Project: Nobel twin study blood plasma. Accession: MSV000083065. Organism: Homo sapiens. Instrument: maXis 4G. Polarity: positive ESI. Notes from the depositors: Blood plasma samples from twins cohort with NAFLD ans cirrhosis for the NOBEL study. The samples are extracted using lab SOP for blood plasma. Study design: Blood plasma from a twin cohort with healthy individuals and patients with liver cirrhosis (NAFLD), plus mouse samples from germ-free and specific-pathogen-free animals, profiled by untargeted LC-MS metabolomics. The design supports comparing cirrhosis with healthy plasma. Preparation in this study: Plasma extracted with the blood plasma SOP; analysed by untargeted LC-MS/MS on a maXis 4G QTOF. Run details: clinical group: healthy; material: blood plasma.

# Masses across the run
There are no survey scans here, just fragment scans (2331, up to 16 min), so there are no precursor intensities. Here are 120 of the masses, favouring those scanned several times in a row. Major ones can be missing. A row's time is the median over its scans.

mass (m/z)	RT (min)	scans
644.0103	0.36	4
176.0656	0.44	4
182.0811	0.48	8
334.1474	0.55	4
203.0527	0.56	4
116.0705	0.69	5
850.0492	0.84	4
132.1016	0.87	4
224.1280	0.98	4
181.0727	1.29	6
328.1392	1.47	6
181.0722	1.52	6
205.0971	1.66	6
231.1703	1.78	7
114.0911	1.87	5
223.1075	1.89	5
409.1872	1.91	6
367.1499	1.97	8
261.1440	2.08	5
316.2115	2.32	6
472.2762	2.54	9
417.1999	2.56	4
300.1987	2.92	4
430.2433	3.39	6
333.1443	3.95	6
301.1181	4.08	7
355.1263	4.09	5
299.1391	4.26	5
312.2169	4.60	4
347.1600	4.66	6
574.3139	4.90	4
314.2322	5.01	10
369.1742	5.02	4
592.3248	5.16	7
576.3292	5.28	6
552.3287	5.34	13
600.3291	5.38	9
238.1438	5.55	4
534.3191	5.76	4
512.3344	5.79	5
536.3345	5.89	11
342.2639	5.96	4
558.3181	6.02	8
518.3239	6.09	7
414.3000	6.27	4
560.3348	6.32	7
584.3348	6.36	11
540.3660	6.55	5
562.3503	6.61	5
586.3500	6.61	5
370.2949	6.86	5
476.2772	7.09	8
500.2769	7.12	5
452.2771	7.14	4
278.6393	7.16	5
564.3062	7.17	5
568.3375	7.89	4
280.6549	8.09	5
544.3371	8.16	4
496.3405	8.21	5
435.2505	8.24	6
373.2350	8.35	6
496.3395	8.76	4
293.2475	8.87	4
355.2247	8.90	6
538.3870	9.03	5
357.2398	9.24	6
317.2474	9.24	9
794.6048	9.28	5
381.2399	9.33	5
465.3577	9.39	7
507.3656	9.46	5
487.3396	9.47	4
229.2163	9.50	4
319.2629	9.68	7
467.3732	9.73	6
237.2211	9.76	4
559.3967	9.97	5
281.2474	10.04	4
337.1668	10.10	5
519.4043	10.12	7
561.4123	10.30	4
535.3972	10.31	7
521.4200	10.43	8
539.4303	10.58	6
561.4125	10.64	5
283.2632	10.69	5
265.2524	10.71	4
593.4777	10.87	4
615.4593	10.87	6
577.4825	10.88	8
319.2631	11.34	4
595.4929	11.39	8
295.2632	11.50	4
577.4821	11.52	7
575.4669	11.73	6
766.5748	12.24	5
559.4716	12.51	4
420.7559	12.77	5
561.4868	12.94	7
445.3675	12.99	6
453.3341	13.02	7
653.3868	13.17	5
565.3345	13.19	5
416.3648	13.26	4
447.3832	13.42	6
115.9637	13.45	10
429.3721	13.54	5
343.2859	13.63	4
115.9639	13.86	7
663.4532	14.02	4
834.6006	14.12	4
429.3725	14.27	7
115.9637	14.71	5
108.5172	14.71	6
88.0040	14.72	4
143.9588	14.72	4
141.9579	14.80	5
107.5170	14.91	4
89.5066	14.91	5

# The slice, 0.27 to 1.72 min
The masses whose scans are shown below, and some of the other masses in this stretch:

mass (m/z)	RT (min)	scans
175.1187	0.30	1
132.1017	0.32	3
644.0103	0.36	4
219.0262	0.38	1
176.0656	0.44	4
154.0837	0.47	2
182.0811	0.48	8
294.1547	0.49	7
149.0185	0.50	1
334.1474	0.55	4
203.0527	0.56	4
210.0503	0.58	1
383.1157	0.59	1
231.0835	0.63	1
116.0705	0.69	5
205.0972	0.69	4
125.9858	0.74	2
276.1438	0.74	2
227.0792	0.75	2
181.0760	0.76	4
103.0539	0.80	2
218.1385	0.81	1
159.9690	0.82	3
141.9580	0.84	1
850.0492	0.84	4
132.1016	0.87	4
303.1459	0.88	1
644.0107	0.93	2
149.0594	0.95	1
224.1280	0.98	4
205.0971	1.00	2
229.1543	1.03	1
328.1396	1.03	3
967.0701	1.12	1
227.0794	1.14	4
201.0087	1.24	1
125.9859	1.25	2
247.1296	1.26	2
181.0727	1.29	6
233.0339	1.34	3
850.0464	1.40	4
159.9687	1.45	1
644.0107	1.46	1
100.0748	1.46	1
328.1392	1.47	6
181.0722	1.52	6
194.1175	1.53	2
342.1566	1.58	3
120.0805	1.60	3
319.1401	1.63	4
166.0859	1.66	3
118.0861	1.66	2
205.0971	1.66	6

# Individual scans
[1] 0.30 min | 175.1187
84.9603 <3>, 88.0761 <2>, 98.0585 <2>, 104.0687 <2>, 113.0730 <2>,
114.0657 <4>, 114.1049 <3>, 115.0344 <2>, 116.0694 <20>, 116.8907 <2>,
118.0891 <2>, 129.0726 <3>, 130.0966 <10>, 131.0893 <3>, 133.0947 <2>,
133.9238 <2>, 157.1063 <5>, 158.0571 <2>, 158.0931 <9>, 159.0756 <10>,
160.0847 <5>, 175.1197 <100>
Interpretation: Tentatively Arginine, NC(N)=NCCCC(N)C(=O)O or a related isomer (C6H14N4O2, [M+H]+).
Peaks: 88.0761 C4H10NO+ loss of C2H5N3O; 114.0657 C4H8N3O+ loss of C2H7NO; 130.0966 C5H12N3O+ loss of CH3NO; 158.0931 C6H12N3O2+ loss of NH3; 175.1197 C6H15N4O2+ (precursor)
Structure candidates for C6H14N4O2 [M+H]+, most likely first: Arginine, NC(N)=NCCCC(N)C(=O)O (34%); 3-amino-5-(diaminomethylideneamino)pentanoic acid, N=C(N)NCCC(N)CC(=O)O (5%); not listed (61%)

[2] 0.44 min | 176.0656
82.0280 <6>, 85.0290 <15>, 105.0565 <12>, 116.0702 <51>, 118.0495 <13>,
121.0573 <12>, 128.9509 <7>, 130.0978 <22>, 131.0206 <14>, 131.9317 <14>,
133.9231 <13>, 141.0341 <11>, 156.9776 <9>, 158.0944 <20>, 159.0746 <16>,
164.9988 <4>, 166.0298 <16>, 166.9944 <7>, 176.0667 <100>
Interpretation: Low-mass fragments fit 118.0495 C4H8NO3+.

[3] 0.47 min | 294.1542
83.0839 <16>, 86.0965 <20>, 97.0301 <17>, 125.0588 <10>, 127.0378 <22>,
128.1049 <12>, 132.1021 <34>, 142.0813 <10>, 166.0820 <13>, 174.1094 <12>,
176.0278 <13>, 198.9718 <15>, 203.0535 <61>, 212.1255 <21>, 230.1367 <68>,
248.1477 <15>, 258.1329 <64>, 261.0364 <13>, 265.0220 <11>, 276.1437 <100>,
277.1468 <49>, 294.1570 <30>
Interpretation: The ion is C12H24NO7+.

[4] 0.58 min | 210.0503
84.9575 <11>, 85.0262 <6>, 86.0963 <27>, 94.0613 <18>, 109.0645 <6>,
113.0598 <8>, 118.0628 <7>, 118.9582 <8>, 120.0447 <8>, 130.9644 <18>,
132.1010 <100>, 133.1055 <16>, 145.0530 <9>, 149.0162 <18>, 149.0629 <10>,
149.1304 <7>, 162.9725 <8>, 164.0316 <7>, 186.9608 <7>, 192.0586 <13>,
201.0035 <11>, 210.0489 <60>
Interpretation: Unknown.

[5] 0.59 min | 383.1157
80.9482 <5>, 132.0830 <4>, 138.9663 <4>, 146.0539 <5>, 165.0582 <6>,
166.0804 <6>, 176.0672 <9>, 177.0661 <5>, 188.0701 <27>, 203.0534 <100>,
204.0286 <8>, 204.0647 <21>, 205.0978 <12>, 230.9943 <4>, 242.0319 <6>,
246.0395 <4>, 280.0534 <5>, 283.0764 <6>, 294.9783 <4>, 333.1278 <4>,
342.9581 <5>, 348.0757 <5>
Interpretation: The ion is C12H24NaO12+. A better scan would help confirm this.

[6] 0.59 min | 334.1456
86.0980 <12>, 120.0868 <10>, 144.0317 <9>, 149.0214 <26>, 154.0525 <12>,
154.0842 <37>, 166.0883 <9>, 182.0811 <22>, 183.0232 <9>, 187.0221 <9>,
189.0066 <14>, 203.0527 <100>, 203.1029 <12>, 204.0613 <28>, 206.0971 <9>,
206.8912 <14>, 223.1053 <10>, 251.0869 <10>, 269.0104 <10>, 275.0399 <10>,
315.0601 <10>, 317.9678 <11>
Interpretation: Tentative composition C18H24NO3S+. A better scan would help confirm this.

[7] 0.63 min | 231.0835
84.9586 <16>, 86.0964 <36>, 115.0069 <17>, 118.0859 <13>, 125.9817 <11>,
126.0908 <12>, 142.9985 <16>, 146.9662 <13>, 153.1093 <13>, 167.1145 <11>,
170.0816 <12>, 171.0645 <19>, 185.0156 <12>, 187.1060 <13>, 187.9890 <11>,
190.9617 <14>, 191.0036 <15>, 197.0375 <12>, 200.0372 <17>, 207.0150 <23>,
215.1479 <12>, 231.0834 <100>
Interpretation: Low-mass fragments fit 126.0908 C7H12NO+.

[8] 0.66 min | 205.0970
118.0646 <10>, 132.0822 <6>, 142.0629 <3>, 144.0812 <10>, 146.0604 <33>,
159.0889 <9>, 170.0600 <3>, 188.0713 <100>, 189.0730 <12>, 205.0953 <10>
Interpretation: [M+H]+ of C11H12N2O2, probably Tryptophan, NC(Cc1c[nH]c2ccccc12)C(=O)O. Likely class: Indoles and derivatives. A better scan would help confirm this.
Peaks: 118.0646 C8H8N+ from *c1c[nH]c2ccccc12; 144.0812 C10H10N+ loss of CH3NO2; 146.0604 C9H8NO+ loss of C2H5NO; 188.0713 C11H10NO2+ loss of NH3; 205.0953 C11H13N2O2+ (precursor)
Structure candidates for C11H12N2O2 [M+H]+, most likely first: Tryptophan, NC(Cc1c[nH]c2ccccc12)C(=O)O (87%); not listed (13%)

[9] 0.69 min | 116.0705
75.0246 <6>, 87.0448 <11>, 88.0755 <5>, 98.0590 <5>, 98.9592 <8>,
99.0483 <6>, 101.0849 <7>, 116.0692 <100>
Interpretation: The ion is C5H10NO2+.

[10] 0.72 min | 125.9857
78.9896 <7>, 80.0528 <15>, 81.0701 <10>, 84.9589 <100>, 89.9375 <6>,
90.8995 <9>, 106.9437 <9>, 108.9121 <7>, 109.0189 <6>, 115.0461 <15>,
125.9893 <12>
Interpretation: Likely inorganic or metal-containing ion. A better scan would help confirm this.

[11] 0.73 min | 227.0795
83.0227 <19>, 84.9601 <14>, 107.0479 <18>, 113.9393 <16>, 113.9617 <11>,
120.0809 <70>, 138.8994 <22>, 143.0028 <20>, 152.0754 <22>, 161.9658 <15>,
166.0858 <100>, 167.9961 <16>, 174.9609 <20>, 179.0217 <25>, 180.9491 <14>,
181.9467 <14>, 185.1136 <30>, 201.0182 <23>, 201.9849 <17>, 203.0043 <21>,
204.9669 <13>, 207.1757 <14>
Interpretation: Comes out with scan 8, and the two masses fit one molecule, C11H12N2O2, as [M+H]+ there and [M+Na]+ here. The ion is then C11H12N2NaO2+.

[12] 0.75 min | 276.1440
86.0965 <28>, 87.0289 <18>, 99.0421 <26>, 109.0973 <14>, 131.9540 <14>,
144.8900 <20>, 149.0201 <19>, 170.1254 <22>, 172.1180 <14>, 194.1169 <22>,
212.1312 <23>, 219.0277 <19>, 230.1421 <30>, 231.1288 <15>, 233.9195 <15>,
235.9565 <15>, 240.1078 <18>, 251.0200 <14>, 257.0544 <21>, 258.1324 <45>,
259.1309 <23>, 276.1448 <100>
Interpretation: The ion is C12H22NO6+. Some main peaks are unassigned, so the spectrum may be mixed.

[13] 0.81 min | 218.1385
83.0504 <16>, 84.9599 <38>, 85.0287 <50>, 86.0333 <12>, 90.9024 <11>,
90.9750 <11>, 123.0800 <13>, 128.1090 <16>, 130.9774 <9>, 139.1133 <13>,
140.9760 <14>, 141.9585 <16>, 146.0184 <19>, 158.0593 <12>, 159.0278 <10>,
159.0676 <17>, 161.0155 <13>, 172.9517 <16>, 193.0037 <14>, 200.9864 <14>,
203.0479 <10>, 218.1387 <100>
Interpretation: The ion is C10H20NO4+. Some main peaks are unassigned, so the spectrum may be mixed.

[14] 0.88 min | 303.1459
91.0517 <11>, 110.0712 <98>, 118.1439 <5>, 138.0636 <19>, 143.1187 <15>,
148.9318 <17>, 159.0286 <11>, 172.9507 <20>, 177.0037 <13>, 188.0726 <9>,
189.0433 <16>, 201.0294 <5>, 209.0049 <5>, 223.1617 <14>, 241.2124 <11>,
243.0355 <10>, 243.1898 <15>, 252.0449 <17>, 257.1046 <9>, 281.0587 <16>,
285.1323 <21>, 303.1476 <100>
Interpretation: Low-mass fragments fit 110.0712 C5H8N3+.

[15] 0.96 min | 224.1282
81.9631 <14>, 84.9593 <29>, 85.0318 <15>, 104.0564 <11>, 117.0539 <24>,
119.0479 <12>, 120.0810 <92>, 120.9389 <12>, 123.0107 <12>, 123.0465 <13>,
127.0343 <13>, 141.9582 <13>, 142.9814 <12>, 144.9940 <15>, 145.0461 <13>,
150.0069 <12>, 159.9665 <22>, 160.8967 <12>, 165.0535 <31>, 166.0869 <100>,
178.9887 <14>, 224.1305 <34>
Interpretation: Tentative composition C12H18NO3+.

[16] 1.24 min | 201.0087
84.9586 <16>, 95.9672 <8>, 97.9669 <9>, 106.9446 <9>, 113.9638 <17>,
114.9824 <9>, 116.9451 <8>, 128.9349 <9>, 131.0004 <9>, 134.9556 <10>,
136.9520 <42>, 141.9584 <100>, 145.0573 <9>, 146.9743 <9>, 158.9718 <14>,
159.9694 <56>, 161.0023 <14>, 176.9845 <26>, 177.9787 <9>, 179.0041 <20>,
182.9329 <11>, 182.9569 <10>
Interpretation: Likely inorganic or metal-containing ion.

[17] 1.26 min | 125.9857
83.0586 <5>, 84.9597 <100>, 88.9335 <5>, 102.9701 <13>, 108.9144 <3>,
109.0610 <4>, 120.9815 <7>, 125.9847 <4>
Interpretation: Likely calcium adduct ion: CaC3H4NO2+.

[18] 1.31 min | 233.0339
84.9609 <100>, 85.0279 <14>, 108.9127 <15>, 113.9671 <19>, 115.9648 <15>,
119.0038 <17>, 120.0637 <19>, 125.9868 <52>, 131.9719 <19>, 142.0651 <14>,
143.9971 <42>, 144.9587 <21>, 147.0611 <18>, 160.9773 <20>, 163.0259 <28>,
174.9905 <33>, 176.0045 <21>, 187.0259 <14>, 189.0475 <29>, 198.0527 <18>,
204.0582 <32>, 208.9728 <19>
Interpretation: Unassigned.

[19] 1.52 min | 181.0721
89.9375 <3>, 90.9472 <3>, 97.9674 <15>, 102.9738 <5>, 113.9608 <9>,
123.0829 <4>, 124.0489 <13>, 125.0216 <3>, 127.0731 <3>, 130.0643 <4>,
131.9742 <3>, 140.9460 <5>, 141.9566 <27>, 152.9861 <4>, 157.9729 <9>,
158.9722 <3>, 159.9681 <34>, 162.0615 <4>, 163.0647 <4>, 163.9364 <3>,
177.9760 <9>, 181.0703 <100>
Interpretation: Likely inorganic or metal-containing ion.

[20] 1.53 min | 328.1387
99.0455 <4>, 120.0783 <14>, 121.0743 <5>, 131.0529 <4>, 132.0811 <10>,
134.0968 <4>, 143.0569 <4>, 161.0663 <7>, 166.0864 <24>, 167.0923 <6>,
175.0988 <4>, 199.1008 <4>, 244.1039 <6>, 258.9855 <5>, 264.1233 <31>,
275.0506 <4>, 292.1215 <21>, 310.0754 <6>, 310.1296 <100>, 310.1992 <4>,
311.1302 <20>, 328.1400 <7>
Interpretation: C15H22NO7+; most likely C15H21NO7 as [M+H]+. No structure assigned.

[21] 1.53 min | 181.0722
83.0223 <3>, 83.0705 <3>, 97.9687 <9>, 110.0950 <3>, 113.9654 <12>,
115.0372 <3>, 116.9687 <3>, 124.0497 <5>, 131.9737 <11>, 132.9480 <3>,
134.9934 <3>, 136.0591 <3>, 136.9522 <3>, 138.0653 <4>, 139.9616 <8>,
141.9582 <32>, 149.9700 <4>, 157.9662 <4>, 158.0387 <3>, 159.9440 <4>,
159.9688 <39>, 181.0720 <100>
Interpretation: Likely inorganic or metal-containing ion.

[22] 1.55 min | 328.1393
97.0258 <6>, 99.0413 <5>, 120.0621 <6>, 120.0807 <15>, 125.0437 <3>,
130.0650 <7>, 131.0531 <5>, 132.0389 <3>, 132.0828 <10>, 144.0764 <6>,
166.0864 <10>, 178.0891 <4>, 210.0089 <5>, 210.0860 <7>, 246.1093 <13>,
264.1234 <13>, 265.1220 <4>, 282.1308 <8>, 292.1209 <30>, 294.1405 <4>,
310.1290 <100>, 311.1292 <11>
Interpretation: The ion is C15H22NO7+.

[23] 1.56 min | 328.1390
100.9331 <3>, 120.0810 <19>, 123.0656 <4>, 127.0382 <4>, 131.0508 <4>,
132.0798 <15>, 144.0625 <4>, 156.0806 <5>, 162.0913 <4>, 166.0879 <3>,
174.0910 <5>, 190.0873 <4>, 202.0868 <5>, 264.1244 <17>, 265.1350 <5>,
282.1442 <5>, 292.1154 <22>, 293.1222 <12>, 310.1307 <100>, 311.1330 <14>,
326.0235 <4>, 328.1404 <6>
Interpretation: The ion is C15H22NO7+. A better scan would help confirm this.

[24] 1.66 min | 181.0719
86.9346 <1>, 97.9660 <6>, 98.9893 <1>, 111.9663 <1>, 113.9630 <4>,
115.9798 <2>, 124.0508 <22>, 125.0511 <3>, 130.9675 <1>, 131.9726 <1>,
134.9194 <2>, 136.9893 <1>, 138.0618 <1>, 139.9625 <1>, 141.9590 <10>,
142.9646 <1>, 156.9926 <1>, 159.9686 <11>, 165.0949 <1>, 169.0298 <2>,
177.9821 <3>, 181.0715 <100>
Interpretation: [M+H]+ of C7H8N4O2, probably Theophylline, Cn1c(=O)c2[nH]cnc2n(C)c1=O.

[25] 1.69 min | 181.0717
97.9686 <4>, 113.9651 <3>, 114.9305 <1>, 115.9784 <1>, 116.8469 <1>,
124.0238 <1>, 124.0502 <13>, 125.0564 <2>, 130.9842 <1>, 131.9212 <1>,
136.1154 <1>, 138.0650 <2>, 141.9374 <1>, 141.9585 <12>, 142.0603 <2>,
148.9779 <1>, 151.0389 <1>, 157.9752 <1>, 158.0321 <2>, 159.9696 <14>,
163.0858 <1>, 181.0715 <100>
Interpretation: Likely inorganic or metal-containing ion.

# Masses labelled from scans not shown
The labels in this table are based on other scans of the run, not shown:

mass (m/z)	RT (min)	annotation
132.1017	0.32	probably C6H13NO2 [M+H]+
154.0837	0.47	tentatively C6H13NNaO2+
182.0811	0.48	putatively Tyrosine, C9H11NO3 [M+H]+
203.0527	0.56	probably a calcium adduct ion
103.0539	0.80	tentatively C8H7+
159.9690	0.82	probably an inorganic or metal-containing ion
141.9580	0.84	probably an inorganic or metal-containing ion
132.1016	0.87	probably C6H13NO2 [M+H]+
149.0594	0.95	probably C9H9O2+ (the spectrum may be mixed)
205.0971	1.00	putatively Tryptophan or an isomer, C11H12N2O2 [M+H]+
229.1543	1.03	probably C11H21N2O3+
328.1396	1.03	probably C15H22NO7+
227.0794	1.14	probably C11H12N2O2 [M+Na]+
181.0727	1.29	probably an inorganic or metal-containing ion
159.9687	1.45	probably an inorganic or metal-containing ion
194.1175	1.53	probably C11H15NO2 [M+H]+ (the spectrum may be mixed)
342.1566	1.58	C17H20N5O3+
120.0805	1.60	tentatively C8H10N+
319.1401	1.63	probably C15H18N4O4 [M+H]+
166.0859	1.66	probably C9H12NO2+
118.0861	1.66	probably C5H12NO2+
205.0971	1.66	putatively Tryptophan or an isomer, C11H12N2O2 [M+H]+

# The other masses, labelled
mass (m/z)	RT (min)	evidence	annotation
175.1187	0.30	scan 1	tentatively Arginine or an isomer, C6H14N4O2 [M+H]+
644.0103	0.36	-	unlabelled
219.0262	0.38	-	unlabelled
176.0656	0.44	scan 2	unlabelled
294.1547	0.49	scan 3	probably C12H24NO7+
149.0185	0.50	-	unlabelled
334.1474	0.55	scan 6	tentatively C18H24NO3S+
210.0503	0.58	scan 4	unlabelled
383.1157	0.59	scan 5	probably C12H24NaO12+
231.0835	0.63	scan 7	unlabelled
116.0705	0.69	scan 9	probably C5H10NO2+
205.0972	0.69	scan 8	likely Tryptophan, C11H12N2O2 [M+H]+
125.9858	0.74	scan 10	probably an inorganic or metal-containing ion
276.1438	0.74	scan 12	probably C12H22NO6+ (the spectrum may be mixed)
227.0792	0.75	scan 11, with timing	probably [M+Na]+ of the molecule that gives 205.0972 (likely Tryptophan)
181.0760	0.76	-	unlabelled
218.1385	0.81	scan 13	probably C10H20NO4+ (the spectrum may be mixed)
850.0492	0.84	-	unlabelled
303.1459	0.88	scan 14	unlabelled
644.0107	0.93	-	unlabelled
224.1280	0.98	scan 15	tentatively C12H18NO3+
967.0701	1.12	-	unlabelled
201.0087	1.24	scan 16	probably an inorganic or metal-containing ion
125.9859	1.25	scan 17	probably a calcium adduct ion
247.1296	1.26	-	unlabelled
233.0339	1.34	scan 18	unlabelled
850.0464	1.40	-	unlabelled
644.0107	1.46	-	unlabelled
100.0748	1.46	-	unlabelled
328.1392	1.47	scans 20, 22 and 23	probably C15H21NO7 [M+H]+
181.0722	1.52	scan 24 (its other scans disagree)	likely Theophylline, C7H8N4O2 [M+H]+

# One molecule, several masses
- At 0.69 min, 2 masses probably come from one molecule, likely Tryptophan (C11H12N2O2): 205.0972 [M+H]+ and 227.0792 [M+Na]+.